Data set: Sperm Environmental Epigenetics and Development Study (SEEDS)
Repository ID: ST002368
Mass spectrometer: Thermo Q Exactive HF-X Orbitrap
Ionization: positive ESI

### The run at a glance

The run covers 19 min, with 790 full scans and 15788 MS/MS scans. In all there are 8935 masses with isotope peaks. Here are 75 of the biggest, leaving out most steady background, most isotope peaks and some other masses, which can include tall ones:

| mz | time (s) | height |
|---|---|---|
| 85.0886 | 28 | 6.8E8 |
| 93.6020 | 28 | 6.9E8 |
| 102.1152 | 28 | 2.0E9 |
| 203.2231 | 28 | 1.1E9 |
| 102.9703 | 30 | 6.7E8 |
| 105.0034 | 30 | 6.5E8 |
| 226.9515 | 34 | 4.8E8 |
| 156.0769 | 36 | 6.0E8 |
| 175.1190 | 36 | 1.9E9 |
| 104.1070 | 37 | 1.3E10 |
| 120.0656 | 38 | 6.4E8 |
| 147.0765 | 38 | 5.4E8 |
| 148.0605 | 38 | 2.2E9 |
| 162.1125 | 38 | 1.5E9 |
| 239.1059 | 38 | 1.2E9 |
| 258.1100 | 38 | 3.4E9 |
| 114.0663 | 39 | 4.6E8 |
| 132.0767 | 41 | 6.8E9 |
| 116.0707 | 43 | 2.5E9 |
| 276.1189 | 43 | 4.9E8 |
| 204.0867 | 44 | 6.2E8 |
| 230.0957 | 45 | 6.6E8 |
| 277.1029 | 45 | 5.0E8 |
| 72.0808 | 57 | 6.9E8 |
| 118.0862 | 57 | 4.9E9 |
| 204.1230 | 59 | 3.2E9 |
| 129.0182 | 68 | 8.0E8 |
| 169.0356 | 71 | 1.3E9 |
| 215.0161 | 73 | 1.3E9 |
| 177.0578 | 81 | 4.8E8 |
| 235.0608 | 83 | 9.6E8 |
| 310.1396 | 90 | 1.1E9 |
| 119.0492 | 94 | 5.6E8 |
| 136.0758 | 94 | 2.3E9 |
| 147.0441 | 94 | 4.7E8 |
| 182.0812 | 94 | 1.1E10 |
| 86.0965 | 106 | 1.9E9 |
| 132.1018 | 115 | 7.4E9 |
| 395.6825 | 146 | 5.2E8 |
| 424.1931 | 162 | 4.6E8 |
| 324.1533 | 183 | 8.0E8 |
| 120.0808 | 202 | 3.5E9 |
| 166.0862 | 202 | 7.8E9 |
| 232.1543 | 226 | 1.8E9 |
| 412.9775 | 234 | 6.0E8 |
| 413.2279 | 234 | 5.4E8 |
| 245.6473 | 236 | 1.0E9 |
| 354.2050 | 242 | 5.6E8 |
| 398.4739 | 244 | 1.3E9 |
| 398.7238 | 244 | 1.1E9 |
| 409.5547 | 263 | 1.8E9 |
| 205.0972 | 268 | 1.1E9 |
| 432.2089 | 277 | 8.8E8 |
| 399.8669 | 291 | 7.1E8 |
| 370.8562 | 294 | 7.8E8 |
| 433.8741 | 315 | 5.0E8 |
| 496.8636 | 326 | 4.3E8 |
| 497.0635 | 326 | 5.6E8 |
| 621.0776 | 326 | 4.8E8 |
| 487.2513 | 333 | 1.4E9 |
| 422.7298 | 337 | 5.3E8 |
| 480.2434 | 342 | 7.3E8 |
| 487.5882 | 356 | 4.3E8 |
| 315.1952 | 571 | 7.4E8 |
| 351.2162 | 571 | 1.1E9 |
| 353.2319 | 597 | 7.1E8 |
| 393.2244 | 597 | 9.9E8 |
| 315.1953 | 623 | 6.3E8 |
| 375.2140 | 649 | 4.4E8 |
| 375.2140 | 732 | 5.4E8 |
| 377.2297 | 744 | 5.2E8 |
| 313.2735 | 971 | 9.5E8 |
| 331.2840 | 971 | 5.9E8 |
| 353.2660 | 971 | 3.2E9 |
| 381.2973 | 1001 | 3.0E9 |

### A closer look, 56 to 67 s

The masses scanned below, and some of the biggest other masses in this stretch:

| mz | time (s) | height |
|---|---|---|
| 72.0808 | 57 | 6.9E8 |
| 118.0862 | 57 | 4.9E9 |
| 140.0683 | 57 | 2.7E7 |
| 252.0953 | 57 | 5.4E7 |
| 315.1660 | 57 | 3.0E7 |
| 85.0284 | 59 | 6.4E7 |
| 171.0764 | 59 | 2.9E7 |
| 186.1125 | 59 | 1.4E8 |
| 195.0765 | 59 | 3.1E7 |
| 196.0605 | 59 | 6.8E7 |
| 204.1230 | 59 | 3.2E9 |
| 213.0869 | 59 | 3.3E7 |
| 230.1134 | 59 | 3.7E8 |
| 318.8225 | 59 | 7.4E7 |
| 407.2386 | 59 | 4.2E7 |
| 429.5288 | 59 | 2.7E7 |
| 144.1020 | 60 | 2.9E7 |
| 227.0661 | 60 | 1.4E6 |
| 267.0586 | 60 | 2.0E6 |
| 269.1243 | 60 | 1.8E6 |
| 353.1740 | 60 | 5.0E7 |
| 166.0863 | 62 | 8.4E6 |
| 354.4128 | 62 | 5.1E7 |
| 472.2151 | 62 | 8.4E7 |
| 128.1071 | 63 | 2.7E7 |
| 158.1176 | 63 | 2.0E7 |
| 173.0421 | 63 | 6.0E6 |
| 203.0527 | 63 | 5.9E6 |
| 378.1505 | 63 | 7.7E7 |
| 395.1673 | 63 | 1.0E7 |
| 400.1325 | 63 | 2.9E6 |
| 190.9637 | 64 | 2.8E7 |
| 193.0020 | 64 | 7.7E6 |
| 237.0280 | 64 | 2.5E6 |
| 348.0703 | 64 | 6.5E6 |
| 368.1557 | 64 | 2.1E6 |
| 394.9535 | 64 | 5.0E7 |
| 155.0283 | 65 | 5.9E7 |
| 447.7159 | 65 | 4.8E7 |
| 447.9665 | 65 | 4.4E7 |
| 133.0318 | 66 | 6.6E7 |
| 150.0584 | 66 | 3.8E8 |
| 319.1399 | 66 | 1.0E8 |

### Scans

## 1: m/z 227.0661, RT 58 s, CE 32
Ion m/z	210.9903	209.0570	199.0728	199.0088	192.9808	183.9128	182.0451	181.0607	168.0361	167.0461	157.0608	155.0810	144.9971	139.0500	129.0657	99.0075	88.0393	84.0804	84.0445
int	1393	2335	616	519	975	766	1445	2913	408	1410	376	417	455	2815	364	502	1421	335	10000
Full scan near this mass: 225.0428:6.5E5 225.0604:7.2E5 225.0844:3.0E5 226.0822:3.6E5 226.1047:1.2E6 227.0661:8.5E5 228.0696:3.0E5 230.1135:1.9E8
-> Mass differences fit CH3NO to 182.0451, CH2O2 to 181.0607, C2H4O2 to 167.0461. Low-mass fragments fit 139.0500 C6H7N2O2+, 99.0075 C4H3O3+, 88.0393 C3H6NO2+, 84.0445 C4H6NO+. Possible markers: 84.0445 (glutamate or glutamine fragment).

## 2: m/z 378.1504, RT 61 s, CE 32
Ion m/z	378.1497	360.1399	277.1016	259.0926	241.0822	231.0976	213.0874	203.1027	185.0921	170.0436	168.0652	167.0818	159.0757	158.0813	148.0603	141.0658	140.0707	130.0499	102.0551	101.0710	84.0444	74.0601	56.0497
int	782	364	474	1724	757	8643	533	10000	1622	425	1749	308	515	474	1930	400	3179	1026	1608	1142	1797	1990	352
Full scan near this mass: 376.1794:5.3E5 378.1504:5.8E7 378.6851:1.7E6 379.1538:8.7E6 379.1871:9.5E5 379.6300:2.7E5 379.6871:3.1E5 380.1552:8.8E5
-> Tentatively Thr-Glu-Glu, CC(O)C(N)C(=O)NC(CCC(=O)O)C(=O)NC(CCC(=O)O)C(=O)O or a related isomer (C14H23N3O9, [M+H]+). Estimated probability 0.52.
Chance of each structure for C14H23N3O9 [M+H]+:
0.35 Thr-Glu-Glu, CC(O)C(N)C(=O)NC(CCC(=O)O)C(=O)NC(CCC(=O)O)C(=O)O
0.65 other
Peaks:
378.1497: precursor
259.0926: C10H15N2O6+
241.0822: C10H13N2O5+
231.0976: C9H15N2O5+
213.0874: C9H13N2O4+
203.1027: C8H15N2O4+
185.0921: C8H13N2O3+
168.0652: C8H10NO3+
159.0757: C6H11N2O3+
158.0813: C7H12NO3+
148.0603: C5H10NO4+
141.0658: C6H9N2O2+
140.0707: C7H10NO2+
130.0499: C5H8NO3+
102.0551: C4H8NO2+
101.0710: C4H9N2O+
84.0444: C4H6NO+
74.0601: C3H8NO+

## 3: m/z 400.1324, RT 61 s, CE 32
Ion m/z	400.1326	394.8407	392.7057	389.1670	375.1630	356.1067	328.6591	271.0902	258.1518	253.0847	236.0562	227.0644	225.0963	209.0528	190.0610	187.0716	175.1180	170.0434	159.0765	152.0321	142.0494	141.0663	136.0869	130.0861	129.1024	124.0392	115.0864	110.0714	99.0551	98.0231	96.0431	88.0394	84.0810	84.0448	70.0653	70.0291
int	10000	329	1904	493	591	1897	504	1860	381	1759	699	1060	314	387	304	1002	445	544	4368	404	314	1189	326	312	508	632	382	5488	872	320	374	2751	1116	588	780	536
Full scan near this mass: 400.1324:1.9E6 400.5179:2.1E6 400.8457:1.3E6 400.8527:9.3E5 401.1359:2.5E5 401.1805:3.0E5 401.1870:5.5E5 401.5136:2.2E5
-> Comes out with scan 2, and together they fit one molecule, C14H23N3O9, as [M+H]+ there and [M+Na]+ here. Tentatively Thr-Glu-Glu, CC(O)C(N)C(=O)NC(CCC(=O)O)C(=O)NC(CCC(=O)O)C(=O)O or a related isomer (C14H23N3O9, [M+Na]+). Estimated probability 0.52. The spectrum may be mixed.
Chance of each structure for C14H23N3O9 [M+Na]+:
0.44 Thr-Glu-Glu, CC(O)C(N)C(=O)NC(CCC(=O)O)C(=O)NC(CCC(=O)O)C(=O)O
0.56 other
Peaks:
400.1326: precursor
356.1067: C12H19N3NaO8+ (C2H4O lost)
271.0902: C9H16N2NaO6+
236.0562: C11H10NO5+
227.0644: C7H12N2NaO5+
225.0963: C8H17O7+
209.0528: C7H10N2NaO4+
190.0610: C9H8N3O2+
187.0716: C7H11N2O4+
170.0434: C5H9NNaO4+
159.0765: C6H11N2O3+
152.0321: C5H7NNaO3+
142.0494: C6H8NO3+
141.0663: C6H9N2O2+
136.0869: C7H10N3+
130.0861: C6H12NO2+
129.1024: C6H13N2O+
124.0392: C6H6NO2+
115.0864: C5H11N2O+
110.0714: C5H8N3+
99.0551: C4H7N2O+
98.0231: C4H4NO2+
96.0431: C3H7NNaO+
88.0394: C3H6NO2+
84.0810: C5H10N+
84.0448: C4H6NO+
70.0653: C4H8N+
70.0291: C3H4NO+

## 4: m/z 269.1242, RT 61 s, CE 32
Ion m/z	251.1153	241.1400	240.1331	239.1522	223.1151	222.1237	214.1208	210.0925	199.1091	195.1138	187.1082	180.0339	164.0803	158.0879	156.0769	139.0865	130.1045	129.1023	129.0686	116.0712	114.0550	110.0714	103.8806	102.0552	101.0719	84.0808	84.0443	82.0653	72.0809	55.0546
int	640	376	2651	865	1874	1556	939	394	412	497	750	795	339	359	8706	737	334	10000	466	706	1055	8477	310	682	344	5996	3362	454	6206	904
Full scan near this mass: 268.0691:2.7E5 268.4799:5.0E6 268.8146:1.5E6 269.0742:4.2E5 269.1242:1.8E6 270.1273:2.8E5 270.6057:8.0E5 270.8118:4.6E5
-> Likely N-Acetyl-L-carnosine, CC(=O)NCCC(=O)NC(Cc1cnc[nH]1)C(=O)O or a close isomer (C11H16N4O4, [M+H]+). Estimated probability 0.82. The spectrum may be mixed.
Chance of each structure for C11H16N4O4 [M+H]+:
0.27 N-Acetyl-L-carnosine, CC(=O)NCCC(=O)NC(Cc1cnc[nH]1)C(=O)O
0.73 other
Peaks:
195.1138: C10H15N2O2+ (CH2N2O2 lost)
187.1082: C8H15N2O3+ (C3H2N2O lost)
156.0769: C6H10N3O2+
139.0865: C7H11N2O+
129.1023: C6H13N2O+
116.0712: C5H10NO2+
114.0550: C5H8NO2+
110.0714: C5H8N3+
102.0552: C4H8NO2+
84.0808: C5H10N+
84.0443: C4H6NO+
82.0653: C5H8N+
72.0809: C4H10N+
55.0546: C4H7+

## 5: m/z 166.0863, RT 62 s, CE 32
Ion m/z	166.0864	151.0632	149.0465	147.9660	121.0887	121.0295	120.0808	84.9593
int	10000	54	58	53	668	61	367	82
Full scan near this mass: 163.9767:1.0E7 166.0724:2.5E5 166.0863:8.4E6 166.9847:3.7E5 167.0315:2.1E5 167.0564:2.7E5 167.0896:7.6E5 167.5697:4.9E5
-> [M+H]+ of C9H11NO2, probably Phenylalanine, NC(Cc1ccccc1)C(=O)O. Estimated probability 0.85.
Chance of each structure for C9H11NO2 [M+H]+:
0.85 Phenylalanine, NC(Cc1ccccc1)C(=O)O
0.15 other
Peaks:
166.0864: precursor
121.0887: C8H11N+•
121.0295: C7H5O2+ (C2H7N lost)
120.0808: C8H10N+ phenylalanine immonium

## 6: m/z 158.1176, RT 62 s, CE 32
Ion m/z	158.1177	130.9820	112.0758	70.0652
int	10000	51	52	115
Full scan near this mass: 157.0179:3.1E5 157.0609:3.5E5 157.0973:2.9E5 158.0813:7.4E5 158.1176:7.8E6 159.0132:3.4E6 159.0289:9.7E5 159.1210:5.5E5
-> Likely formula C8H15NO2 ([M+H]+, ion C8H16NO2+). Estimated probability 0.71.
Peaks:
158.1177: precursor
112.0758: C6H10NO+ (C2H6O lost)
70.0652: C4H8N+ (C4H8O2 lost)

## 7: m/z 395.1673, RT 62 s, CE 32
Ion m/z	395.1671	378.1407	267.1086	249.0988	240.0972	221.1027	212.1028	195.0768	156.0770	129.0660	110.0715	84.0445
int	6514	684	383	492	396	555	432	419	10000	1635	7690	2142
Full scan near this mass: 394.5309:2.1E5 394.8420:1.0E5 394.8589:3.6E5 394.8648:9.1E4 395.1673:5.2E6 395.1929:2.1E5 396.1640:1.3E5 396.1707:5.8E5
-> Likely formula C16H22N6O6 ([M+H]+, ion C16H23N6O6+). Estimated probability 0.91.
Chance of each structure for C16H22N6O6 [M+H]+:
0.15 NC(=O)CCC(NC(=O)C1CCC(=O)N1)C(=O)NC(Cc1cnc[nH]1)C(=O)O (in silico)
0.85 other
Peaks:
395.1671: precursor
378.1407: C16H20N5O6+ (NH3 lost)
249.0988: C11H13N4O3+
212.1028: C9H14N3O3+
195.0768: C9H11N2O3+
156.0770: C6H10N3O2+
129.0660: C5H9N2O2+
110.0715: C5H8N3+
84.0445: C4H6NO+

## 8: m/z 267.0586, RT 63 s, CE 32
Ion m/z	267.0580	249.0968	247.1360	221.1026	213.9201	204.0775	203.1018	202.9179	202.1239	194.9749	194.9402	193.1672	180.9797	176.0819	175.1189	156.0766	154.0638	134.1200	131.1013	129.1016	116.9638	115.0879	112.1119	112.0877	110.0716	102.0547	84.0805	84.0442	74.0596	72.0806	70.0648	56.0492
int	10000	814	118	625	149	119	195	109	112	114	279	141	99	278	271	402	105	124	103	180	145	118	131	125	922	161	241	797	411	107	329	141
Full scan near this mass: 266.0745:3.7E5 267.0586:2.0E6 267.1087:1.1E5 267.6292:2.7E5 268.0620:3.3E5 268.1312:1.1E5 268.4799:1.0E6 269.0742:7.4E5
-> Best ion formula, uncertain: C9H12N2NaO6+. Another ion of the same compound would help confirm this.

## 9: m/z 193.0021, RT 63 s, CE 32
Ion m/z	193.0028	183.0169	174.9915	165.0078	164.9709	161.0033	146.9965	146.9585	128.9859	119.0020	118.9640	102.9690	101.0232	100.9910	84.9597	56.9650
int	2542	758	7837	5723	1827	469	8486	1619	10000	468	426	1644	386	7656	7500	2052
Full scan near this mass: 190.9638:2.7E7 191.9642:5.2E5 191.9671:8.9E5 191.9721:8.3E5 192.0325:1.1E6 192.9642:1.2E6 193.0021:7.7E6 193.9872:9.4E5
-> Probably not a sample metabolite as such: calcium adduct ion, CaC4H9O6+. Estimated probability 0.97.

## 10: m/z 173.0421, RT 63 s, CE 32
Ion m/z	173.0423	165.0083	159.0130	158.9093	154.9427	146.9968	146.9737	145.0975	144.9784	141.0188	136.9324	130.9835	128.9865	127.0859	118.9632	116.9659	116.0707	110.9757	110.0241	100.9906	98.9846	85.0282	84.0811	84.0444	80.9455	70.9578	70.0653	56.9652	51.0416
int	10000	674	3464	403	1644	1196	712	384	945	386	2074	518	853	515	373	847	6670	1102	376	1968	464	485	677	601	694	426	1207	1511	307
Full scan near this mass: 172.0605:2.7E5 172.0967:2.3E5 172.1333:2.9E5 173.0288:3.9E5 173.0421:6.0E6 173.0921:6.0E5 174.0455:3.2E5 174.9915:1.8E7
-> Not annotated.

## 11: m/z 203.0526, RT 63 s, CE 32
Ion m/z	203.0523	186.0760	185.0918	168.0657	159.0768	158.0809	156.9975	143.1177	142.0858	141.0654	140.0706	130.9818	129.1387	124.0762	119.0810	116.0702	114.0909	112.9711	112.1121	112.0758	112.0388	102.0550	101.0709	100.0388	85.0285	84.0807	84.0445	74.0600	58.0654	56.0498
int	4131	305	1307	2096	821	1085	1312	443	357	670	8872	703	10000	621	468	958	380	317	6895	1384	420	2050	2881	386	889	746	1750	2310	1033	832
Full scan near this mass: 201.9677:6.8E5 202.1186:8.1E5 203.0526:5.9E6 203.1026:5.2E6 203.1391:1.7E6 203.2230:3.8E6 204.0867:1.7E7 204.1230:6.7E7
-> Best ion formula, uncertain: C6H12NaO6+. This scan alone may not settle the call. Some main peaks are unassigned, so the spectrum may be mixed. The spectrum may be mixed.

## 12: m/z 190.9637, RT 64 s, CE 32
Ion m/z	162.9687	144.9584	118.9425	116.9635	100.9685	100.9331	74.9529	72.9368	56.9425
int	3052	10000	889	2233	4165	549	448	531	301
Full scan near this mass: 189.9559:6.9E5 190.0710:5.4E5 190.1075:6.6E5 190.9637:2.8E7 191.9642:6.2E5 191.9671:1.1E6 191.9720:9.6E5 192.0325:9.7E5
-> Likely inorganic or metal-containing ion. Estimated probability 0.80.

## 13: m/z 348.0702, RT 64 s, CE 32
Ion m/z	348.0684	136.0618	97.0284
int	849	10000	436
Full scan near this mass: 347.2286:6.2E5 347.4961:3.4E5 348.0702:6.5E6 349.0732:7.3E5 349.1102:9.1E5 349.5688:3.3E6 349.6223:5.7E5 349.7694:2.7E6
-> [M+H]+ of C10H14N5O7P, probably adenosine 5'-monophosphate, Nc1ncnc2c1ncn2C1OC(COP(=O)(O)O)C(O)C1O. Estimated probability 0.82.
Chance of each structure for C10H14N5O7P [M+H]+:
0.82 adenosine 5'-monophosphate, Nc1ncnc2c1ncn2C1OC(COP(=O)(O)O)C(O)C1O
0.18 other
Peaks:
348.0684: precursor
136.0618: C5H6N5+ protonated adenine
97.0284: C5H5O2+

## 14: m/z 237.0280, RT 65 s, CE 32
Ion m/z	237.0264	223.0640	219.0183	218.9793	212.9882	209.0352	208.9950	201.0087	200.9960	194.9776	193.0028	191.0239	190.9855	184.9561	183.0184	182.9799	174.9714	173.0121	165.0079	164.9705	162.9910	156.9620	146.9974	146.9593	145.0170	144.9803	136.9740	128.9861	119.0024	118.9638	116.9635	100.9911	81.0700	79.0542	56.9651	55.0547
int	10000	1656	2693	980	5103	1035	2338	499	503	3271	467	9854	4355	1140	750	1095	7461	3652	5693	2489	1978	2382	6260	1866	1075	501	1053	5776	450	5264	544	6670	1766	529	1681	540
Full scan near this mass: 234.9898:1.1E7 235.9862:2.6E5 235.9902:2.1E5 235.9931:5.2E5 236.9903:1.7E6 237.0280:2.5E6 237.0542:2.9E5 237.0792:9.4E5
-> Mass differences fit CH2O2 to 191.0239, C2H6O to 190.9855, CH2O2 + H2O to 173.0121. Low-mass fragments fit 55.0547 C4H7+. The spectrum may be mixed.

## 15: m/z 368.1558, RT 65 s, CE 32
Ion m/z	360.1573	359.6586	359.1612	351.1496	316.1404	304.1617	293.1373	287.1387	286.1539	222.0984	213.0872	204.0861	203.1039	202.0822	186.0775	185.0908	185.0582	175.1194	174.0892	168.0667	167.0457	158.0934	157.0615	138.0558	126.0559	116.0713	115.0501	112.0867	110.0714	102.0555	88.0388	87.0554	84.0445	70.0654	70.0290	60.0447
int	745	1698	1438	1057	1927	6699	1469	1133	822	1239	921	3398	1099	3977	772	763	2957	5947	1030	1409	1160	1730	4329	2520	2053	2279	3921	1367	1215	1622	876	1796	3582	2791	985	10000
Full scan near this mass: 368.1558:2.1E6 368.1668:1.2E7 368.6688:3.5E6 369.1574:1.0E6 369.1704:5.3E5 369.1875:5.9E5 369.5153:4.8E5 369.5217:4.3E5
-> Low-mass fragments fit 115.0501 C4H7N2O2+, 112.0867 C5H10N3+, 110.0714 C5H8N3+, 102.0555 C4H8NO2+, 87.0554 C3H7N2O+, 84.0445 C4H6NO+, 70.0654 C4H8N+, 70.0290 C3H4NO+, 60.0447 C2H6NO+. Possible markers: 84.0445 (glutamate or glutamine fragment), 70.0654 (proline immonium). The spectrum may be mixed.

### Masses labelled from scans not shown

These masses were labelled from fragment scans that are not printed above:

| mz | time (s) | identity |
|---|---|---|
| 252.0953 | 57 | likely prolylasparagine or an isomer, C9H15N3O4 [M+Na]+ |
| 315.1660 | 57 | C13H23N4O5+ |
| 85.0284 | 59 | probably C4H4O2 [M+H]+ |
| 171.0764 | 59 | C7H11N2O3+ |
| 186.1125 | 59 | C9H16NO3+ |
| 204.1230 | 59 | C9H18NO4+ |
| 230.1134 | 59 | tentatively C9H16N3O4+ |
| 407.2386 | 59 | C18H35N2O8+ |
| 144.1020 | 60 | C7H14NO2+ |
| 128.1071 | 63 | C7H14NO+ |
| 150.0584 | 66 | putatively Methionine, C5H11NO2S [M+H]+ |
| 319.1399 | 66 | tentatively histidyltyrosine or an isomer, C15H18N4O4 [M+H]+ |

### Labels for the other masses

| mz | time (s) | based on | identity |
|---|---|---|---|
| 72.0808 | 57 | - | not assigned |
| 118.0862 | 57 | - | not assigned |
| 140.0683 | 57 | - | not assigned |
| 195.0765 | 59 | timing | probably [M+H-H2O]+ of the molecule that gives 230.1134 (tentatively C9H12N2O4) |
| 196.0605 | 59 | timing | probably [M+H-NH3]+ of the molecule that gives 230.1134 (tentatively C9H12N2O4) |
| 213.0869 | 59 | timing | probably [M+H]+ of the molecule that gives 230.1134 (tentatively C9H12N2O4) |
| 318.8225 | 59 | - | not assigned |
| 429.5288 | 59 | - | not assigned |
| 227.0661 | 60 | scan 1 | not assigned |
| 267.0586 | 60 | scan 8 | tentatively C9H12N2NaO6+ |
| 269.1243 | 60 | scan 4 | likely N-Acetyl-L-carnosine or an isomer, C11H16N4O4 [M+H]+ (the spectrum may be mixed) |
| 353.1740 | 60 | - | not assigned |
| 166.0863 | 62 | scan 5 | likely Phenylalanine, C9H11NO2 [M+H]+ |
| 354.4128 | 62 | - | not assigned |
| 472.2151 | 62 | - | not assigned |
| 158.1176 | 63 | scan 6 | probably C8H15NO2 [M+H]+ |
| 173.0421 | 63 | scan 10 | not assigned |
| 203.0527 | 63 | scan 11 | tentatively C6H12NaO6+ (the spectrum may be mixed) |
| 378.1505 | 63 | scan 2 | tentatively Thr-Glu-Glu or an isomer, C14H23N3O9 [M+H]+ |
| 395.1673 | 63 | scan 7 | probably C16H22N6O6 [M+H]+ |
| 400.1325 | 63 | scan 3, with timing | probably [M+Na]+ of the molecule that gives 378.1505 (tentatively Thr-Glu-Glu or an isomer) |
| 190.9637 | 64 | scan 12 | probably an inorganic or metal-containing ion |
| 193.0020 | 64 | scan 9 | probably a calcium adduct ion |
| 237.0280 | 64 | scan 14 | not assigned |
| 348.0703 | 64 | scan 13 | likely adenosine 5'-monophosphate, C10H14N5O7P [M+H]+ |
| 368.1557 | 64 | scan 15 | not assigned |
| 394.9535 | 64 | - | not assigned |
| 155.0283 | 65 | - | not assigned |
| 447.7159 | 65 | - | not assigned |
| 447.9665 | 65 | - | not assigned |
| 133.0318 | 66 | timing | probably [M+H-NH3]+ of the molecule that gives 150.0584 (putatively Methionine) |

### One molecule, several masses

- At 59 s, 4 masses probably come from one molecule, C9H12N2O4: 230.1134 [M+NH4]+, 213.0869 [M+H]+, 195.0765 [M+H-H2O]+ and 196.0605 [M+H-NH3]+.
- At 63 s, 2 masses probably come from one molecule, tentatively Thr-Glu-Glu or an isomer (C14H23N3O9): 378.1505 [M+H]+ and 400.1325 [M+Na]+.
- At 66 s, 2 masses probably come from one molecule, putatively Methionine (C5H11NO2S): 150.0584 [M+H]+ and 133.0318 [M+H-NH3]+.